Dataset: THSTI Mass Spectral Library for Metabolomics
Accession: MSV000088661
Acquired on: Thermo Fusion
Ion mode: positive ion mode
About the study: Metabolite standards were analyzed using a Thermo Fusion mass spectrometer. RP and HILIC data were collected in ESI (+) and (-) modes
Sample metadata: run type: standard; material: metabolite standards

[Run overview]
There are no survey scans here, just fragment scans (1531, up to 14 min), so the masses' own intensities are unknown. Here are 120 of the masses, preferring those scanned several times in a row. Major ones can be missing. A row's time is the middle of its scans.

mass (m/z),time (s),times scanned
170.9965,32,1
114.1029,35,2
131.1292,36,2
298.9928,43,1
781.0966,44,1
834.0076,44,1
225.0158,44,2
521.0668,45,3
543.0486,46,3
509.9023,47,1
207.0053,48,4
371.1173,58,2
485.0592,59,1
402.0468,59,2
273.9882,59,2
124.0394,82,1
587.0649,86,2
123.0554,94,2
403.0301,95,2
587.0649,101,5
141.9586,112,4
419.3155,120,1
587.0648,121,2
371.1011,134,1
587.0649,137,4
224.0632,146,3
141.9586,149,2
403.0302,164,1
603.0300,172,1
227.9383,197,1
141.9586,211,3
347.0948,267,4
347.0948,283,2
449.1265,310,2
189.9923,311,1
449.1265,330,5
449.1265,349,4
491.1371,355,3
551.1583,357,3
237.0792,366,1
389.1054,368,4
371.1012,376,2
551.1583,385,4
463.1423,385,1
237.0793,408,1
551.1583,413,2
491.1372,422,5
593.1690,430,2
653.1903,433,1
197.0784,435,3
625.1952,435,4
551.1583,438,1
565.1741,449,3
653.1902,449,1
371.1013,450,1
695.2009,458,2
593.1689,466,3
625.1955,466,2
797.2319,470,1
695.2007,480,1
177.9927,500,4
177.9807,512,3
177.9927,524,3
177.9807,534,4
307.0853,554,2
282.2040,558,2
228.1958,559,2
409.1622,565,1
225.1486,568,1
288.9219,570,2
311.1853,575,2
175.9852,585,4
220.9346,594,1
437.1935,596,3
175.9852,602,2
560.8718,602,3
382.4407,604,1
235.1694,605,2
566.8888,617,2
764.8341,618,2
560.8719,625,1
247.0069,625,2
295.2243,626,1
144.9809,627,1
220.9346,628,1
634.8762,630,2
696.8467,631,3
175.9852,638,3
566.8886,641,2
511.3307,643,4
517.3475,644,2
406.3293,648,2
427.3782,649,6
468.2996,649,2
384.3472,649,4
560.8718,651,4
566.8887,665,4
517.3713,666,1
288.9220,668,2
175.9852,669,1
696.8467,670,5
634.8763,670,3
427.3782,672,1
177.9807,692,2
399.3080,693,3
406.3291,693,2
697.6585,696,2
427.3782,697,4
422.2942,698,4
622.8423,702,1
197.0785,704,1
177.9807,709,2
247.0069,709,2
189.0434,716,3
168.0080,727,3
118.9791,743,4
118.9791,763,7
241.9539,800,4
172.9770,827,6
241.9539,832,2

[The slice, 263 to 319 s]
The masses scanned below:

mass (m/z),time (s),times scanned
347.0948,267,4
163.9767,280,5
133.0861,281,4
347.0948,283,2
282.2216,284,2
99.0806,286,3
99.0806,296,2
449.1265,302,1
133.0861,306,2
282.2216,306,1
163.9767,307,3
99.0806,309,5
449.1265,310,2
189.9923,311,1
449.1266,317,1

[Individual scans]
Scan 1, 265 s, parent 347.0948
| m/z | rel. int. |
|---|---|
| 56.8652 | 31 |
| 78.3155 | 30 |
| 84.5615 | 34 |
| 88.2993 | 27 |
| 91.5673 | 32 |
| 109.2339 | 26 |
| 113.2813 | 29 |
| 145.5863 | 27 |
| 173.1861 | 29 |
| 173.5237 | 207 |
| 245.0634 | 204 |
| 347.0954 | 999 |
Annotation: Ion formula probably C12H20NaO10+. This scan alone may not settle the call.

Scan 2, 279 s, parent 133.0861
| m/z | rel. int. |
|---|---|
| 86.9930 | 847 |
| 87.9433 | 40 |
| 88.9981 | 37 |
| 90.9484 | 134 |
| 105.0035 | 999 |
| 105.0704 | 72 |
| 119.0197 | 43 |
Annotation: Ion formula probably C6H13O3+. Much of the strong signal is not assigned to this ion.

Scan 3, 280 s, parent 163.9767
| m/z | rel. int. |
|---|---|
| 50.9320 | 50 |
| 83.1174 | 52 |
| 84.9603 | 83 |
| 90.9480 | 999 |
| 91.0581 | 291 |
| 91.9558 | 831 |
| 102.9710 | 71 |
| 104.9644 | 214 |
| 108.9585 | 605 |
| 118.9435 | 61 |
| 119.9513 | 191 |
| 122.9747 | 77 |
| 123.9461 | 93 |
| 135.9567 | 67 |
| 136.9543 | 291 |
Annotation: Likely inorganic or metal-containing ion. Confidence 0.80.

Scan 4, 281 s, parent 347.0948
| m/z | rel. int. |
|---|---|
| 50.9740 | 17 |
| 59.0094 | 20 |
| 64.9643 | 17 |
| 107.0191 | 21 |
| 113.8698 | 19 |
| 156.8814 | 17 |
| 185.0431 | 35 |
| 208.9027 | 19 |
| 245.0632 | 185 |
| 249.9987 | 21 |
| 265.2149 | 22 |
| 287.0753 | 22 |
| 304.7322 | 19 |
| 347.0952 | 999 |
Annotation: Losses from the precursor: C6H10O5 to 185.0431. Ion formula probably C12H20NaO10+. Confidence 0.86.

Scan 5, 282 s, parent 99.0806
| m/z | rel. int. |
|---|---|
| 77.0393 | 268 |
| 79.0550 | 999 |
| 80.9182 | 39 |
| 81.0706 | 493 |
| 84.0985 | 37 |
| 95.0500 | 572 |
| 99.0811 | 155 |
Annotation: Losses from the precursor: H2O to 81.0706. C6H11O+; most likely C6H10O as [M+H]+. No structure assigned.

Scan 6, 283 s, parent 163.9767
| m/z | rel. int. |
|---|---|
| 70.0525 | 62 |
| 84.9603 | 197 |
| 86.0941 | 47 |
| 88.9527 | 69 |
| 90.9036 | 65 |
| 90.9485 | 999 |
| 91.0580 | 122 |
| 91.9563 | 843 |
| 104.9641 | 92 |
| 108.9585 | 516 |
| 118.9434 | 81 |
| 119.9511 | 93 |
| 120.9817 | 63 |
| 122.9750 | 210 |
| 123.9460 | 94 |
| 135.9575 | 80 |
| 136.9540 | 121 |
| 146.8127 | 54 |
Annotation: Likely inorganic or metal-containing ion. Confidence 0.80.

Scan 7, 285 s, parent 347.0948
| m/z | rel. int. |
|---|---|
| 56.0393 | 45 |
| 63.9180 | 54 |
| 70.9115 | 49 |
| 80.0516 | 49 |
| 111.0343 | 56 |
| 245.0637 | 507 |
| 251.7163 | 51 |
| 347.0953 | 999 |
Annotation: Ion formula probably C12H20NaO10+. Confidence 0.51.

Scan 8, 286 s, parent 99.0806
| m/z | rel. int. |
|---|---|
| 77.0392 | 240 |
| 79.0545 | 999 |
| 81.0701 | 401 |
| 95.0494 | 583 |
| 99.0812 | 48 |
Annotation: Losses from the precursor: H2O to 81.0701. C6H11O+; most likely C6H10O as [M+H]+. No structure assigned.

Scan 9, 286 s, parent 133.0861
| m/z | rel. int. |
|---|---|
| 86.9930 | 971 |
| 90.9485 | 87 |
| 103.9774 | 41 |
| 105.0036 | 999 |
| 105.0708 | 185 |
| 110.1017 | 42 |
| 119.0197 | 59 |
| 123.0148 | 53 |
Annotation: Ion formula probably C6H13O3+. Much of the strong signal is not assigned to this ion.

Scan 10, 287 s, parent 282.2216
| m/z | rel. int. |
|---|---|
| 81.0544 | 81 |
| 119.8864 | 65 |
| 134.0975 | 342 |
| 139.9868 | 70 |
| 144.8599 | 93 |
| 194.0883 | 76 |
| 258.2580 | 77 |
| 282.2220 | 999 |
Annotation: Composition C20H28N+; not identified further. This scan alone may not settle the call.

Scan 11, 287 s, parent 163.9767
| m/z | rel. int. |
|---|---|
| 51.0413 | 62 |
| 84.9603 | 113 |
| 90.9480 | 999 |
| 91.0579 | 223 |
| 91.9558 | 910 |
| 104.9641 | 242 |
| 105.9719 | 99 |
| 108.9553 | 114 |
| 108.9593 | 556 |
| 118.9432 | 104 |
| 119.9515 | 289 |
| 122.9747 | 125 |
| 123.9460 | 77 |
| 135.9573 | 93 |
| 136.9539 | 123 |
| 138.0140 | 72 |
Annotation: Likely inorganic or metal-containing ion. Confidence 0.80.

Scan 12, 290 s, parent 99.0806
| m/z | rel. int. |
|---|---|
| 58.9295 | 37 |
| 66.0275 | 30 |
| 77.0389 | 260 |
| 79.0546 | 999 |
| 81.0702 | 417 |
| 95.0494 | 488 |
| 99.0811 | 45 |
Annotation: Losses from the precursor: H2O to 81.0702. C6H11O+; most likely C6H10O as [M+H]+. No structure assigned.

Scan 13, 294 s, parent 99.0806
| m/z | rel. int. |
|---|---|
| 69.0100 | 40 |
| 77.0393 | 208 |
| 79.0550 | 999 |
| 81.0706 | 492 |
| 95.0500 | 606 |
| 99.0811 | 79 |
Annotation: Losses from the precursor: H2O to 81.0706. C6H11O+; most likely C6H10O as [M+H]+. No structure assigned.

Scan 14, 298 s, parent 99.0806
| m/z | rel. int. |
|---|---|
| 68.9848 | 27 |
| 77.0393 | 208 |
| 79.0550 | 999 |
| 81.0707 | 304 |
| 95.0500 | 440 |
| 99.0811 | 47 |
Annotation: Losses from the precursor: H2O to 81.0707. C6H11O+; most likely C6H10O as [M+H]+. No structure assigned.

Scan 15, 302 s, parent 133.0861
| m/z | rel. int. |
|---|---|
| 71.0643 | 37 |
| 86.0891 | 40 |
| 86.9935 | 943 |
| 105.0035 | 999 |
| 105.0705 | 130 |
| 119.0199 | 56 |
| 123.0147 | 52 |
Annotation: Ion formula probably C6H13O3+. Much of the strong signal is not assigned to this ion.

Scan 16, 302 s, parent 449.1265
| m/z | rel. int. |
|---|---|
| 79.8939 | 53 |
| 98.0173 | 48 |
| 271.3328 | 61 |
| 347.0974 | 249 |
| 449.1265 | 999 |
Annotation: Ion formula probably C16H26NaO13+. This scan alone may not settle the call. Confidence 0.72.
Ranked candidates for C16H26O13 [M+Na]+: COC(=O)C1(C)OC2OC(CO)C(OC3OC(CO)C(O)C(O)C3O)C(O)C2O1, p=12%; O=C1CC(OC2OC(CO)C(OC3OC(CO)C(O)C(O)C3O)C(O)C2O)CO1, p=3%; none of these, p=85%

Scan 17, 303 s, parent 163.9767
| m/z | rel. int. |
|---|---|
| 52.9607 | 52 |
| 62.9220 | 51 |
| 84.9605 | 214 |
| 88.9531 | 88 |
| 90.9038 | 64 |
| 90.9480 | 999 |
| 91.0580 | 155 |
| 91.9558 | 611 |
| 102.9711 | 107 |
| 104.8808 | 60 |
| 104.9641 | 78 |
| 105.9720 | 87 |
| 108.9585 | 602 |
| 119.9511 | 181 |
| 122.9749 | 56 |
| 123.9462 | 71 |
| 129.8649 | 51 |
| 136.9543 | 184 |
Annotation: Likely inorganic or metal-containing ion. Confidence 0.80.

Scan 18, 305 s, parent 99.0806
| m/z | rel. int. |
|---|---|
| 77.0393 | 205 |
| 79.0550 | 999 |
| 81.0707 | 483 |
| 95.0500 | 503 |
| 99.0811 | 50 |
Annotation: Losses from the precursor: H2O to 81.0707. C6H11O+; most likely C6H10O as [M+H]+. No structure assigned.

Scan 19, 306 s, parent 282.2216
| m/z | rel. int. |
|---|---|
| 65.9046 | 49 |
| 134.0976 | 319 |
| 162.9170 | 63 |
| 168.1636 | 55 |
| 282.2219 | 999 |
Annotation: Composition C20H28N+; not identified further. This scan alone may not settle the call.

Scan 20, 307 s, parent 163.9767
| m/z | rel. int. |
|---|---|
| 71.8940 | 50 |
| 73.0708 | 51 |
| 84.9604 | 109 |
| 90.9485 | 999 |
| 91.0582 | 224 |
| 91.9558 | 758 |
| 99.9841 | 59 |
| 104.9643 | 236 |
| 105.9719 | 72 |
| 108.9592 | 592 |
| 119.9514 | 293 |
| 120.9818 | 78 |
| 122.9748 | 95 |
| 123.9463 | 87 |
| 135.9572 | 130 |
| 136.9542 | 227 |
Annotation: Likely inorganic or metal-containing ion. Confidence 0.80.

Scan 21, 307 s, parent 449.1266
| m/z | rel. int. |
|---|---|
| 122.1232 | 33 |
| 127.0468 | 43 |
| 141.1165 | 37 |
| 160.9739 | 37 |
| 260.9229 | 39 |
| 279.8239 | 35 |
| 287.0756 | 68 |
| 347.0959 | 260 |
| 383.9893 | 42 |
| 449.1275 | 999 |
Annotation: Ion formula probably C16H26NaO13+. Confidence 0.73.
Ranked candidates for C16H26O13 [M+Na]+: COC(=O)C1(C)OC2OC(CO)C(OC3OC(CO)C(O)C(O)C3O)C(O)C2O1, p=20%; O=C1CC(OC2OC(CO)C(OC3OC(CO)C(O)C(O)C3O)C(O)C2O)CO1, p=5%; 2,3-Di-O-acyltrehalose, CC(=O)OC1C(OC2OC(CO)C(O)C(O)C2O)OC(CO)C(O)C1OC(C)=O, p=3%; none of these, p=72%

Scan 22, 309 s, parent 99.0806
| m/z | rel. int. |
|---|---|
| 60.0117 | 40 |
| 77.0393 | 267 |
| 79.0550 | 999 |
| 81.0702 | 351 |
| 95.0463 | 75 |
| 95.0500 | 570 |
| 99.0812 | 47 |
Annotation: Losses from the precursor: H2O to 81.0702. C6H11O+; most likely C6H10O as [M+H]+. No structure assigned.

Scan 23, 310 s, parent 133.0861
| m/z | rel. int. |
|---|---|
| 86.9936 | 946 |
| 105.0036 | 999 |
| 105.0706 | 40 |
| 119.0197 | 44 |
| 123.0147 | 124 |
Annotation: Ion formula probably C6H13O3+. Much of the strong signal is not assigned to this ion.

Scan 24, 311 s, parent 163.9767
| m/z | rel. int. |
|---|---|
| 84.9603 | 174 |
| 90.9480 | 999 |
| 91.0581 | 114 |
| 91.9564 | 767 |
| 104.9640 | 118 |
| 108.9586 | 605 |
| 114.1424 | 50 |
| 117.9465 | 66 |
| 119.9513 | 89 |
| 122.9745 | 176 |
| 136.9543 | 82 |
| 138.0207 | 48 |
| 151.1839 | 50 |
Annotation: Likely inorganic or metal-containing ion. Confidence 0.80.

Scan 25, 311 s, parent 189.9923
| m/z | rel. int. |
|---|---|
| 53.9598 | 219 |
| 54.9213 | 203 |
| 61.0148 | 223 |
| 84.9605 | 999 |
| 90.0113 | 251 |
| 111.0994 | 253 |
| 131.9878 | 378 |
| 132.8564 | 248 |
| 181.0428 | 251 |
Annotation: Likely inorganic or metal-containing ion. Confidence 0.65.

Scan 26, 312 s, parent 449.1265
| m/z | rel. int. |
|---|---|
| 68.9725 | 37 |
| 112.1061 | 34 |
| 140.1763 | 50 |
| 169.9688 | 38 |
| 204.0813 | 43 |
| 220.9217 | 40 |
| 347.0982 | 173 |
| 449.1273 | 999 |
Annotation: Ion formula probably C16H26NaO13+. This scan alone may not settle the call. Confidence 0.77.
Ranked candidates for C16H26O13 [M+Na]+: COC(=O)C1(C)OC2OC(CO)C(OC3OC(CO)C(O)C(O)C3O)C(O)C2O1, p=20%; O=C1CC(OC2OC(CO)C(OC3OC(CO)C(O)C(O)C3O)C(O)C2O)CO1, p=3%; none of these, p=77%

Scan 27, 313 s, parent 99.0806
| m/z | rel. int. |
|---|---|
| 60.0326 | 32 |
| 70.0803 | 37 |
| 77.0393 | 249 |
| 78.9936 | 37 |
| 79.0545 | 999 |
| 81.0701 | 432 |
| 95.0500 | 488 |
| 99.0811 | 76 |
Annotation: Losses from the precursor: H2O to 81.0701. C6H11O+; most likely C6H10O as [M+H]+. No structure assigned.

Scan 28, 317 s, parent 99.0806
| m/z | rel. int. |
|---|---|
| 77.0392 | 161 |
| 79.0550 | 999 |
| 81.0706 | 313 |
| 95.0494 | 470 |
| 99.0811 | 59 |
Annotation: Losses from the precursor: H2O to 81.0706. C6H11O+; most likely C6H10O as [M+H]+. No structure assigned.

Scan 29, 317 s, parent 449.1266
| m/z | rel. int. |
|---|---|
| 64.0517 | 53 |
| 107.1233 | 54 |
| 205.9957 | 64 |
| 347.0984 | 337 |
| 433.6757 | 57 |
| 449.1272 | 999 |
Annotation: Ion formula probably C16H26NaO13+. This scan alone may not settle the call. Confidence 0.77.
Ranked candidates for C16H26O13 [M+Na]+: COC(=O)C1(C)OC2OC(CO)C(OC3OC(CO)C(O)C(O)C3O)C(O)C2O1, p=20%; O=C1CC(OC2OC(CO)C(OC3OC(CO)C(O)C(O)C3O)C(O)C2O)CO1, p=3%; none of these, p=77%

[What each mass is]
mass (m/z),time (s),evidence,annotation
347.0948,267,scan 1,tentatively C12H20NaO10+
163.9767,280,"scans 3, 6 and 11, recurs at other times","probably an inorganic or metal-containing ion (perhaps background, or a peak's tail)"
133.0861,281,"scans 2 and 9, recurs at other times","tentatively C6H13O3+ (the spectrum may be mixed) (perhaps background, or a peak's tail)"
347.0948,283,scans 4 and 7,tentatively C12H20NaO10+
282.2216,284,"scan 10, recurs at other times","probably C20H28N+ (perhaps background, or a peak's tail)"
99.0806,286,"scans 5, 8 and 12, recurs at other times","probably C6H10O [M+H]+ (perhaps background, or a peak's tail)"
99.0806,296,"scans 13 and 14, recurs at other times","probably C6H10O [M+H]+ (perhaps background, or a peak's tail)"
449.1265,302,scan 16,tentatively C16H26NaO13+
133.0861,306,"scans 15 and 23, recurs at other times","tentatively C6H13O3+ (the spectrum may be mixed) (perhaps background, or a peak's tail)"
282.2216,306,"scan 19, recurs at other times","probably C20H28N+ (perhaps background, or a peak's tail)"
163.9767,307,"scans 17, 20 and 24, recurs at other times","probably an inorganic or metal-containing ion (perhaps background, or a peak's tail)"
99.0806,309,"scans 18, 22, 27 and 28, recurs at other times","probably C6H10O [M+H]+ (perhaps background, or a peak's tail)"
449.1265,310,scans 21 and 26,tentatively C16H26NaO13+
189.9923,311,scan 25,probably an inorganic or metal-containing ion
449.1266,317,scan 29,tentatively C16H26NaO13+